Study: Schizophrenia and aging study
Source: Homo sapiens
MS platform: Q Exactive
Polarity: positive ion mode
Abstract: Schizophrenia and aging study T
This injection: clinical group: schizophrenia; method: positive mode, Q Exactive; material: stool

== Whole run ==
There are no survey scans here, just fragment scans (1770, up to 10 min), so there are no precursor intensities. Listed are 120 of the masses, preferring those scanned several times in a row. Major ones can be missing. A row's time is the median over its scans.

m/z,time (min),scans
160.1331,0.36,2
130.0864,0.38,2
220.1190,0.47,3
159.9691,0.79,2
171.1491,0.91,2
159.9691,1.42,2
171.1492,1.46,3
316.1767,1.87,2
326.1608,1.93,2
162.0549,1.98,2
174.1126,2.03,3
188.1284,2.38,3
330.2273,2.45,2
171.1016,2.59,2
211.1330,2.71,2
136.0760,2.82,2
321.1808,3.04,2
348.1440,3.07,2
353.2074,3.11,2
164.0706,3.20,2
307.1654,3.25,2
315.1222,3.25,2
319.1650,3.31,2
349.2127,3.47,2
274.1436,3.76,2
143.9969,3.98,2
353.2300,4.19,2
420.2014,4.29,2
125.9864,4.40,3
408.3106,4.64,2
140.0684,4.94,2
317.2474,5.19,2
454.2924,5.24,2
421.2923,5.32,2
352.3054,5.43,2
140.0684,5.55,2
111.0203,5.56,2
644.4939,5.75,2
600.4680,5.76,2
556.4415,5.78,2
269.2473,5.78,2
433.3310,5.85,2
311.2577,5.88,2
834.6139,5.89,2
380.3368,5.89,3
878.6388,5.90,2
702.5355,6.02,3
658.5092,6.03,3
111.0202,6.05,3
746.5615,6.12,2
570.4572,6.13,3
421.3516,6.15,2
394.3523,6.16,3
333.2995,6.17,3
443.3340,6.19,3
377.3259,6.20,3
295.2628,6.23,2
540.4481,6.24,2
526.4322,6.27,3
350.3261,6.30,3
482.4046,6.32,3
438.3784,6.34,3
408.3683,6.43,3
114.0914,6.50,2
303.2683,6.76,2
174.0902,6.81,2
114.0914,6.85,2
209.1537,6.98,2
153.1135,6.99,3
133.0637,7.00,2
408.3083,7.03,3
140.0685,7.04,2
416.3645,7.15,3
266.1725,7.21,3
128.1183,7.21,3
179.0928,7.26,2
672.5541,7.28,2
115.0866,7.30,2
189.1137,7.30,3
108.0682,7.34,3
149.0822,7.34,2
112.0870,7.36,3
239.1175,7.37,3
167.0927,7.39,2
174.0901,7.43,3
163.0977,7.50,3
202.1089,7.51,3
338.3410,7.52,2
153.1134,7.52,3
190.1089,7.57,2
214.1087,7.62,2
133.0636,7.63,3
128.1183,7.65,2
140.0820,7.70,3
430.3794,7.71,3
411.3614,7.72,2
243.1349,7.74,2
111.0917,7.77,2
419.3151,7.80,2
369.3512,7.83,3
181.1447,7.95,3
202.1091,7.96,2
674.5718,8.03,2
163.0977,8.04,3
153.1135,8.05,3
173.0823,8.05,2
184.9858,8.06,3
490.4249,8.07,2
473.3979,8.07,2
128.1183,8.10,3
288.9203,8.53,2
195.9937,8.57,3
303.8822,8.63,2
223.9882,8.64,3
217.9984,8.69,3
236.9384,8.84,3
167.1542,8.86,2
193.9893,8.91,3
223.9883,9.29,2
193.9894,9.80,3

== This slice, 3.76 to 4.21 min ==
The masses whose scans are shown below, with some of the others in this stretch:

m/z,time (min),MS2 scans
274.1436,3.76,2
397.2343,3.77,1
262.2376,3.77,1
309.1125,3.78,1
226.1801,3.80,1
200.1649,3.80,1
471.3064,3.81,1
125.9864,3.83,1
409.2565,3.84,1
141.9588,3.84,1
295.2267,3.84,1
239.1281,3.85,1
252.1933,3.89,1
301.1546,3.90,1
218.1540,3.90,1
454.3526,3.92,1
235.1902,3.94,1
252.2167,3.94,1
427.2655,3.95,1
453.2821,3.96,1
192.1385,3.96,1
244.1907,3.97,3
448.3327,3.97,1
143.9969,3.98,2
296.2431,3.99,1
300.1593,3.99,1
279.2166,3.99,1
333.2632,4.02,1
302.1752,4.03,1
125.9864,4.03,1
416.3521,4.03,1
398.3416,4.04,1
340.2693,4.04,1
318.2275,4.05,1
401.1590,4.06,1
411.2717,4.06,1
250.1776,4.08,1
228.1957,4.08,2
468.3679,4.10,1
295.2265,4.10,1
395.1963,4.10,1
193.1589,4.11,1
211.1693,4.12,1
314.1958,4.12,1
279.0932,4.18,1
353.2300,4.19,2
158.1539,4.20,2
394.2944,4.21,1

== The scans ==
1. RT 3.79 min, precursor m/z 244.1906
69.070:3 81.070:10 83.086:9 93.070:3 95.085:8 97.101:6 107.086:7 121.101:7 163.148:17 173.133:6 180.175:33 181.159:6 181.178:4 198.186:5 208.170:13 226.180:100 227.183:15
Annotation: Likely formula C13H25NO3 ([M+H]+, ion C13H26NO3+). Likely class: Fatty Acyls.
Ranked candidates for C13H25NO3 [M+H]+: 21% 13-amino-13-oxotridecanoic acid, NC(=O)CCCCCCCCCCCC(=O)O (in silico) | 79% other
Peak formulas, by exact mass: 81.070 = C6H9+ (loss of C7H17NO3) | 83.086 = C6H11+ (loss of C7H15NO3) | 95.085 = C7H11+ (loss of C6H15NO3) | 97.101 = C7H13+ (loss of C6H13NO3) | 107.086 = C8H11+ | 121.101 = C9H13+ | 163.148 = C12H19+ | 173.133 = C13H17+ | 180.175 = C12H22N+ (loss of CH2O2 + H2O) | 181.159 = C12H21O+ (loss of CH5NO2) | 198.186 = C12H24NO+ (loss of CH2O2) | 208.170 = C13H22NO+ (loss of 2 H2O) | 226.180 = C13H24NO2+ (loss of H2O)

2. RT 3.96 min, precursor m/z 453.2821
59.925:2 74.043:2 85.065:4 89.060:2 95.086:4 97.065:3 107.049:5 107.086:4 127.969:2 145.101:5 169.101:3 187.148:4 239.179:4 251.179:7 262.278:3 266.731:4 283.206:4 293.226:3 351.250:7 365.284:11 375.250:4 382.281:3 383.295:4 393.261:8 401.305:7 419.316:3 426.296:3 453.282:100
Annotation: Ion formula probably C23H42NaO7+. This scan alone may not settle the call.
Peak formulas, by exact mass: 85.065 = C5H9O+ | 89.060 = C4H9O2+ | 95.086 = C7H11+ | 97.065 = C6H9O+ | 107.049 = C7H7O+ | 107.086 = C8H11+ | 145.101 = C11H13+ | 169.101 = C13H13+ | 187.148 = C14H19+ | 239.179 = C18H23+ | 283.206 = C20H27O+ | 293.226 = C22H29+ | 351.250 = C19H36NaO4+ (loss of C4H6O3) | 375.250 = C21H36NaO4+ (loss of C2H6O3) | 393.261 = C21H38NaO5+ (loss of C2H4O2) | 453.282 = C23H42NaO7+ precursor

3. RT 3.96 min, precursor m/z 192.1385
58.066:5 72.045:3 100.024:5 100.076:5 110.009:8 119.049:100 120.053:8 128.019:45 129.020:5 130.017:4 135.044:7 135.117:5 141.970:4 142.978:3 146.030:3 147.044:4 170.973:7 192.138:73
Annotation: Composition C12H18NO+; not identified further. Likely class: Benzene and substituted derivatives.
Peak formulas, by exact mass: 58.066 = C3H8N+ (loss of C9H10O) | 100.076 = C5H10NO+ (loss of C7H8) | 119.049 = C8H7O+ (loss of C4H11N) | 135.117 = C10H15+ (loss of C2H3NO) | 192.138 = C12H18NO+ precursor

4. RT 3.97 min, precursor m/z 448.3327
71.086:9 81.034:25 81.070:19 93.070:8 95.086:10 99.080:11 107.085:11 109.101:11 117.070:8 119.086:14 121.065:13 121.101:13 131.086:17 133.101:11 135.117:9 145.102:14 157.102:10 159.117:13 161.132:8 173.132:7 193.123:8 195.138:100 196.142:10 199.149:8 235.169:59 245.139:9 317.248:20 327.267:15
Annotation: Low-mass fragments fit 173.132 C13H17+, 161.132 C12H17+, 159.117 C12H15+, 157.102 C12H13+, 145.102 C11H13+, 135.117 C10H15+, 133.101 C10H13+, 131.086 C10H11+, 121.101 C9H13+, 121.065 C8H9O+, 119.086 C9H11+, 117.070 C9H9+, 109.101 C8H13+, 107.085 C8H11+, 99.080 C6H11O+, 95.086 C7H11+, 93.070 C7H9+, 81.070 C6H9+, 81.034 C5H5O+, 71.086 C5H11+. Candidate ion formulas, none certain: C27H47NO2P+, score 0.14.

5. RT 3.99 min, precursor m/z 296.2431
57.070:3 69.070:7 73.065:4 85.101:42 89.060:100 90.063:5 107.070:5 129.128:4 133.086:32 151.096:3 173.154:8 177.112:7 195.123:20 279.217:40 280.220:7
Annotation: Likely formula C14H30O5 ([M+NH4]+, ion C14H34NO5+). Likely class: Organooxygen compounds.
Ranked candidates for C14H30O5 [M+NH4]+: 12% 2-[2-[2-[2-(4-methylpentoxy)ethoxy]ethoxy]ethoxy]ethanol, CC(C)CCCOCCOCCOCCOCCO | 5% 2-[2-[2-[2-(3-methylpentoxy)ethoxy]ethoxy]ethoxy]ethanol, CCC(C)CCOCCOCCOCCOCCO | 4% 2-[2-[2-(2-hexoxyethoxy)ethoxy]ethoxy]ethanol, CCCCCCOCCOCCOCCOCCO (in silico) | 79% other
Peak formulas, by exact mass: 69.070 = C5H9+ | 85.101 = C6H13+ | 89.060 = C4H9O2+ | 107.070 = C4H11O3+ (loss of C10H23NO2) | 129.128 = C8H17O+ | 133.086 = C6H13O3+ | 195.123 = C8H19O5+ (loss of C6H15N) | 279.217 = C14H31O5+ (loss of NH3)

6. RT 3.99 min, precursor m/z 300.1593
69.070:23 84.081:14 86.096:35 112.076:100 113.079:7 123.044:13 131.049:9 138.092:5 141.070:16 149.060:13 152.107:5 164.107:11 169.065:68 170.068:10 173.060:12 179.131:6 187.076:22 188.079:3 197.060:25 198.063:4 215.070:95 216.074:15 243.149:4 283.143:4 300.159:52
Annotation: [M+H]+ of C18H21NO3; best candidate, uncertain: O=C(C=CC=CC=Cc1ccc(O)c(O)c1)N1CCCCC1.
Ranked candidates for C18H21NO3 [M+H]+: 56% O=C(C=CC=CC=Cc1ccc(O)c(O)c1)N1CCCCC1 | 44% other
Peak formulas, by exact mass: 69.070 = C5H9+ | 84.081 = C5H10N+ | 86.096 = C5H12N+ | 112.076 = C6H10NO+ (loss of C12H12O2) | 123.044 = C7H7O2+ (loss of C11H15NO) | 131.049 = C9H7O+ (loss of C9H15NO2) | 138.092 = C8H12NO+ (loss of C10H10O2) | 141.070 = C11H9+ (loss of C7H13NO3) | 149.060 = C9H9O2+ (loss of C9H13NO) | 152.107 = C9H14NO+ (loss of C9H8O2) | 164.107 = C10H14NO+ (loss of C8H8O2) | 169.065 = C12H9O+ (loss of C6H13NO2) | 173.060 = C11H9O2+ (loss of C7H13NO) | 187.076 = C12H11O2+ (loss of C6H11NO) | 197.060 = C13H9O2+ (loss of C5H13NO) | 215.070 = C13H11O3+ (loss of C5H11N) | 300.159 = C18H22NO3+ precursor

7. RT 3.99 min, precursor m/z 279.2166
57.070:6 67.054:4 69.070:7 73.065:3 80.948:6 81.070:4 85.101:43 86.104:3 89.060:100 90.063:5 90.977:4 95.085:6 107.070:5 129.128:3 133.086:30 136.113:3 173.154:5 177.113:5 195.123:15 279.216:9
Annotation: Appears at about the same time as scan 5, and together they fit one molecule, C14H30O5, as [M+NH4]+ there and [M+H]+ here. The ion is then C14H31O5+.
Peak formulas, by exact mass: 57.070 = C4H9+ | 73.065 = C4H9O+ | 85.101 = C6H13+ (loss of C8H18O5) | 89.060 = C4H9O2+ (loss of C10H22O3) | 107.070 = C4H11O3+ (loss of C10H20O2) | 129.128 = C8H17O+ (loss of C6H14O4) | 133.086 = C6H13O3+ (loss of C8H18O2) | 173.154 = C10H21O2+ (loss of C4H10O3) | 177.113 = C8H17O4+ (loss of C6H14O) | 195.123 = C8H19O5+ (loss of C6H12) | 279.216 = C14H31O5+ precursor

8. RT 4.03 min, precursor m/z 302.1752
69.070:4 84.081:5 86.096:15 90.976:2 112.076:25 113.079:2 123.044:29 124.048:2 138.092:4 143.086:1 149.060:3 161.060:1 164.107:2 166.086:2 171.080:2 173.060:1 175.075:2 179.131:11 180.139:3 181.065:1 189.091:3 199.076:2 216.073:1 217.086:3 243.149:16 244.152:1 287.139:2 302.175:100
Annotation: Likely formula C18H23NO3 ([M+H]+, ion C18H24NO3+).
Ranked candidates for C18H23NO3 [M+H]+: 19% O=C(C=CC=CCCc1ccc(O)c(O)c1)N1CCCCC1 (in silico) | 81% other
Peak formulas, by exact mass: 69.070 = C5H9+ | 84.081 = C5H10N+ | 86.096 = C5H12N+ | 112.076 = C6H10NO+ (loss of C12H14O2) | 123.044 = C7H7O2+ (loss of C11H17NO) | 138.092 = C8H12NO+ (loss of C10H12O2) | 149.060 = C9H9O2+ (loss of C9H15NO) | 161.060 = C10H9O2+ (loss of C8H15NO) | 164.107 = C10H14NO+ (loss of C8H10O2) | 166.086 = C9H12NO2+ (loss of C9H12O) | 171.080 = C12H11O+ (loss of C6H13NO2) | 175.075 = C11H11O2+ (loss of C7H13NO) | 179.131 = C11H17NO+• | 180.139 = C11H18NO+ (loss of C7H6O2) | 189.091 = C12H13O2+ (loss of C6H11NO) | 199.076 = C13H11O2+ (loss of C5H13NO) | 217.086 = C13H13O3+ (loss of C5H11N) | 302.175 = C18H24NO3+ precursor

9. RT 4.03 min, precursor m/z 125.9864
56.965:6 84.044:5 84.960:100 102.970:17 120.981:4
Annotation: Reads as calcium adduct ion (CaC3H4NO2+).

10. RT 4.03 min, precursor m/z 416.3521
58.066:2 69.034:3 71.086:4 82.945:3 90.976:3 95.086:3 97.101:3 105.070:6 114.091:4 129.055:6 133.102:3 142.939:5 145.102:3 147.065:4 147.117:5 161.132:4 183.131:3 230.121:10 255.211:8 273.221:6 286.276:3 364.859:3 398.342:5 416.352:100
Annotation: Composition C27H46NO2+; not identified further. Likely class: Steroids and steroid derivatives.
Peak formulas, by exact mass: 69.034 = C4H5O+ | 71.086 = C5H11+ | 95.086 = C7H11+ | 97.101 = C7H13+ | 105.070 = C8H9+ | 114.091 = C6H12NO+ | 133.102 = C10H13+ | 145.102 = C11H13+ | 147.117 = C11H15+ | 161.132 = C12H17+ | 255.211 = C19H27+ (loss of C8H19NO2) | 273.221 = C19H29O+ (loss of C8H17NO) | 398.342 = C27H44NO+ (loss of H2O) | 416.352 = C27H46NO2+ precursor

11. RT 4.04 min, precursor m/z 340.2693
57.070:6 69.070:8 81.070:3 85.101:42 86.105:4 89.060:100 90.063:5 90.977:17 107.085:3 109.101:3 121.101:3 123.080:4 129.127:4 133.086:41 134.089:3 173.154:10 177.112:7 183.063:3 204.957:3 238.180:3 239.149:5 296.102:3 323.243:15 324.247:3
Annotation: Likely formula C16H34O6 ([M+NH4]+, ion C16H38NO6+). Likely class: Organooxygen compounds.
Peak formulas, by exact mass: 57.070 = C4H9+ | 69.070 = C5H9+ | 85.101 = C6H13+ | 89.060 = C4H9O2+ | 133.086 = C6H13O3+ | 173.154 = C10H21O2+ | 177.112 = C8H17O4+ | 239.149 = C10H23O6+ (loss of C6H15N) | 323.243 = C16H35O6+ (loss of NH3)

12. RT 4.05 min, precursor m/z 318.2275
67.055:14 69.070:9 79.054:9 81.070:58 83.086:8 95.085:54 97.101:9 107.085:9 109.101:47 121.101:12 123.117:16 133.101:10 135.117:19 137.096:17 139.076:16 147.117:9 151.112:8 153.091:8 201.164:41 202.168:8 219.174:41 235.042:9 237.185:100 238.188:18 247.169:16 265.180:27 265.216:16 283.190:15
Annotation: Likely formula C16H28O5 ([M+NH4]+, ion C16H32NO5+).
Peak formulas, by exact mass: 67.055 = C5H7+ | 69.070 = C5H9+ | 79.054 = C6H7+ | 81.070 = C6H9+ | 83.086 = C6H11+ | 95.085 = C7H11+ | 97.101 = C7H13+ | 107.085 = C8H11+ | 109.101 = C8H13+ | 121.101 = C9H13+ | 123.117 = C9H15+ (loss of C7H17NO5) | 133.101 = C10H13+ | 135.117 = C10H15+ | 137.096 = C9H13O+ | 139.076 = C8H11O2+ | 147.117 = C11H15+ | 151.112 = C10H15O+ | 153.091 = C9H13O2+ | 201.164 = C15H21+ | 219.174 = C15H23O+ | 237.185 = C15H25O2+ | 247.169 = C16H23O2+ | 265.180 = C16H25O3+ (loss of 2 H2O + NH3) | 283.190 = C16H27O4+ (loss of H2O + NH3)

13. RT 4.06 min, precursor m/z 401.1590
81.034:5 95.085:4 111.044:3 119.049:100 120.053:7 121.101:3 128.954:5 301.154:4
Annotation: Likely formula C22H24O7 ([M+H]+, ion C22H25O7+). Likely class: Benzene and substituted derivatives.
Peak formulas, by exact mass: 81.034 = C5H5O+ | 95.085 = C7H11+ | 119.049 = C8H7O+

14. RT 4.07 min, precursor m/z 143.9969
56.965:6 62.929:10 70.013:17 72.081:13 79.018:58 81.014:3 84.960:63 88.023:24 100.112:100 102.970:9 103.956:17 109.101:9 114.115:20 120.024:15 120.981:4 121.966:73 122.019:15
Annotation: Low-mass fragments fit 79.018 C5H3O+.

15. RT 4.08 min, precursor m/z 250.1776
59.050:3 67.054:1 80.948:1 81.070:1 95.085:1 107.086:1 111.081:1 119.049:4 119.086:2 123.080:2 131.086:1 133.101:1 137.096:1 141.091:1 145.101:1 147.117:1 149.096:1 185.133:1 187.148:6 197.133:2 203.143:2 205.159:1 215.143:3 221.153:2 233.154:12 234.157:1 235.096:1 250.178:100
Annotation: Composition C13H25NNaO2+; not identified further. This ion alone may not settle the call.

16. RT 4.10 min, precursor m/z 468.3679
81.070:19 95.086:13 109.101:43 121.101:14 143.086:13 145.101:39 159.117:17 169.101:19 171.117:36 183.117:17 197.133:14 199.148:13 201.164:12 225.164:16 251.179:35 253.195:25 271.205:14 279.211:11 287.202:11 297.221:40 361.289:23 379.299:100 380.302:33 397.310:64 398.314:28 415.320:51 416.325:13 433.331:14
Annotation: Likely formula C27H46O5 ([M+NH4]+, ion C27H50NO5+). Likely class: Steroids and steroid derivatives.
Peak formulas, by exact mass: 81.070 = C6H9+ | 95.086 = C7H11+ | 109.101 = C8H13+ | 121.101 = C9H13+ | 143.086 = C11H11+ | 145.101 = C11H13+ | 159.117 = C12H15+ | 169.101 = C13H13+ | 171.117 = C13H15+ | 183.117 = C14H15+ | 197.133 = C15H17+ | 199.148 = C15H19+ | 201.164 = C15H21+ | 225.164 = C17H21+ | 251.179 = C19H23+ | 253.195 = C19H25+ | 379.299 = C27H39O+ | 397.310 = C27H41O2+ | 415.320 = C27H43O3+ (loss of 2 H2O + NH3) | 433.331 = C27H45O4+ (loss of H2O + NH3)

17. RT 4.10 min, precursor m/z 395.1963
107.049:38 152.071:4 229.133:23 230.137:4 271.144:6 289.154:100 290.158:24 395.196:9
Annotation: Likely formula C23H26N2O4 ([M+H]+, ion C23H27N2O4+).
Peak formulas, by exact mass: 107.049 = C7H7O+ | 229.133 = C14H17N2O+ (loss of C9H10O3) | 271.144 = C16H19N2O2+ (loss of C7H8O2) | 289.154 = C16H21N2O3+ (loss of C7H6O) | 395.196 = C23H27N2O4+ precursor

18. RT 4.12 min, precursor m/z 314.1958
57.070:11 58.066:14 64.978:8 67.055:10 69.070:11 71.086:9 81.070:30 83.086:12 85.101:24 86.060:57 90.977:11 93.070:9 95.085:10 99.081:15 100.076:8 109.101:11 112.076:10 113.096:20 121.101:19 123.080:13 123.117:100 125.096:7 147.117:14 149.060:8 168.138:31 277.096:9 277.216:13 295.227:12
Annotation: Composition C16H28NO5+; not identified further.
Peak formulas, by exact mass: 57.070 = C4H9+ | 58.066 = C3H8N+ | 67.055 = C5H7+ | 69.070 = C5H9+ | 71.086 = C5H11+ | 81.070 = C6H9+ | 83.086 = C6H11+ | 85.101 = C6H13+ | 86.060 = C4H8NO+ | 93.070 = C7H9+ | 95.085 = C7H11+ | 99.081 = C6H11O+ | 100.076 = C5H10NO+ | 109.101 = C8H13+ | 112.076 = C6H10NO+ | 113.096 = C7H13O+ | 121.101 = C9H13+ (loss of C7H15NO5) | 123.080 = C8H11O+ (loss of C8H17NO4) | 123.117 = C9H15+ (loss of C7H13NO5) | 125.096 = C8H13O+ (loss of C8H15NO4) | 147.117 = C11H15+ (loss of C5H13NO5) | 149.060 = C9H9O2+ | 168.138 = C10H18NO+ (loss of C6H10O4)

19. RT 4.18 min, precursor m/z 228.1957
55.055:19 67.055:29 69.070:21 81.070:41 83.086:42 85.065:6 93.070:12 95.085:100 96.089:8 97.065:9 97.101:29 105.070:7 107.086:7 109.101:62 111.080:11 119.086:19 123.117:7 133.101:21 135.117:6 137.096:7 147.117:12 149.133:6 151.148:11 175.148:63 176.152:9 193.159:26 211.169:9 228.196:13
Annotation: Composition C13H26NO2+; not identified further. Likely class: Fatty Acyls.
Peak formulas, by exact mass: 55.055 = C4H7+ (loss of C9H19NO2) | 67.055 = C5H7+ (loss of C8H19NO2) | 69.070 = C5H9+ (loss of C8H17NO2) | 81.070 = C6H9+ (loss of C7H17NO2) | 83.086 = C6H11+ (loss of C7H15NO2) | 85.065 = C5H9O+ (loss of C8H17NO) | 93.070 = C7H9+ | 95.085 = C7H11+ (loss of C6H15NO2) | 97.065 = C6H9O+ (loss of C7H17NO) | 97.101 = C7H13+ (loss of C6H13NO2) | 105.070 = C8H9+ | 107.086 = C8H11+ | 109.101 = C8H13+ (loss of C5H13NO2) | 111.080 = C7H11O+ (loss of C6H15NO) | 119.086 = C9H11+ | 123.117 = C9H15+ (loss of C4H11NO2) | 133.101 = C10H13+ | 135.117 = C10H15+ | 147.117 = C11H15+ | 149.133 = C11H17+ | 151.148 = C11H19+ (loss of C2H7NO2) | 175.148 = C13H19+ (loss of 2 H2O + NH3) | 193.159 = C13H21O+ (loss of H2O + NH3) | 211.169 = C13H23O2+ (loss of NH3) | 228.196 = C13H26NO2+ precursor

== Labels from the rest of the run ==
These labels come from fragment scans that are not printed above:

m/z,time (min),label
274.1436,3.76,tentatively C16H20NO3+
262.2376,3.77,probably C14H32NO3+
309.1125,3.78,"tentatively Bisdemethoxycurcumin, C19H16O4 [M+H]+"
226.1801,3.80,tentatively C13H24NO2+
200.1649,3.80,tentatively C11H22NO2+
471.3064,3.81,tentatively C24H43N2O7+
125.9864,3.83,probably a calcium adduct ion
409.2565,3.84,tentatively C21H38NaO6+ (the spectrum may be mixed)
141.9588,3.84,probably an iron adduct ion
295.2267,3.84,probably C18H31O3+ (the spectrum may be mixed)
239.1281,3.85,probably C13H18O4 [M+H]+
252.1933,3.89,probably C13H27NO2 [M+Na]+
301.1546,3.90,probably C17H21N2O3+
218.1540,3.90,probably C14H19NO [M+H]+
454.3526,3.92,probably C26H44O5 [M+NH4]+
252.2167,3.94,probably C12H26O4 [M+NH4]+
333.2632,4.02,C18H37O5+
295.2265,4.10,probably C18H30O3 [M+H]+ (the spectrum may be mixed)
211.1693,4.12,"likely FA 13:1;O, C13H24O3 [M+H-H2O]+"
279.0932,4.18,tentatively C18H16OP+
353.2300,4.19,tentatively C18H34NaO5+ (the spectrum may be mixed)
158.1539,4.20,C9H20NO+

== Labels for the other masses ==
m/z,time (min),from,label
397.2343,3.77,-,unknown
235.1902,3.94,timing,probably [M+H]+ of the molecule that gives 252.2167 (C12H26O4)
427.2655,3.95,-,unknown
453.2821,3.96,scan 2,tentatively C23H42NaO7+
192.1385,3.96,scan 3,C12H18NO+
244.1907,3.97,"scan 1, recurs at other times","probably C13H25NO3 [M+H]+ (perhaps background, or a peak's tail)"
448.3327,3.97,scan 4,unknown
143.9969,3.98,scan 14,unknown
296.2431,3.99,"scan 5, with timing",probably [M+NH4]+ of the molecule that gives 279.2166 (C14H30O5)
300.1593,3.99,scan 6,"tentatively O=C(C=CC=CC=Cc1ccc(O)c(O)c1)N1CCCCC1, C18H21NO3 [M+H]+"
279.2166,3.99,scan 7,probably C14H30O5 [M+H]+
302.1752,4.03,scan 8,probably C18H23NO3 [M+H]+
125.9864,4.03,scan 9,probably a calcium adduct ion
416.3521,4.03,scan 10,C27H46NO2+
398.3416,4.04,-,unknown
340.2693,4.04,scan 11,probably C16H34O6 [M+NH4]+
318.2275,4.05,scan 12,probably C16H28O5 [M+NH4]+
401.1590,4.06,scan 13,probably C22H24O7 [M+H]+
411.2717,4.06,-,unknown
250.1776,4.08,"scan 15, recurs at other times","probably C13H25NNaO2+ (perhaps background, or a peak's tail)"
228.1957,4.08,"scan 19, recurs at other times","C13H26NO2+ (perhaps background, or a peak's tail)"
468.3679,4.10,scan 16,probably C27H46O5 [M+NH4]+
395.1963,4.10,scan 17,probably C23H26N2O4 [M+H]+
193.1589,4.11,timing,probably [M+H-2H2O]+ of the molecule that gives 211.1693 (likely FA 13:1;O)
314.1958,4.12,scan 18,C16H28NO5+
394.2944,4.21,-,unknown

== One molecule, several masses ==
- At 3.94 min, 2 masses probably come from one molecule, C12H26O4: 252.2167 [M+NH4]+ and 235.1902 [M+H]+.
- At 3.99 min, 2 masses probably come from one molecule, C14H30O5: 279.2166 [M+H]+ and 296.2431 [M+NH4]+.
- At 4.12 min, 2 masses probably come from one molecule, likely FA 13:1;O (C13H24O3): 211.1693 [M+H-H2O]+ and 193.1589 [M+H-2H2O]+.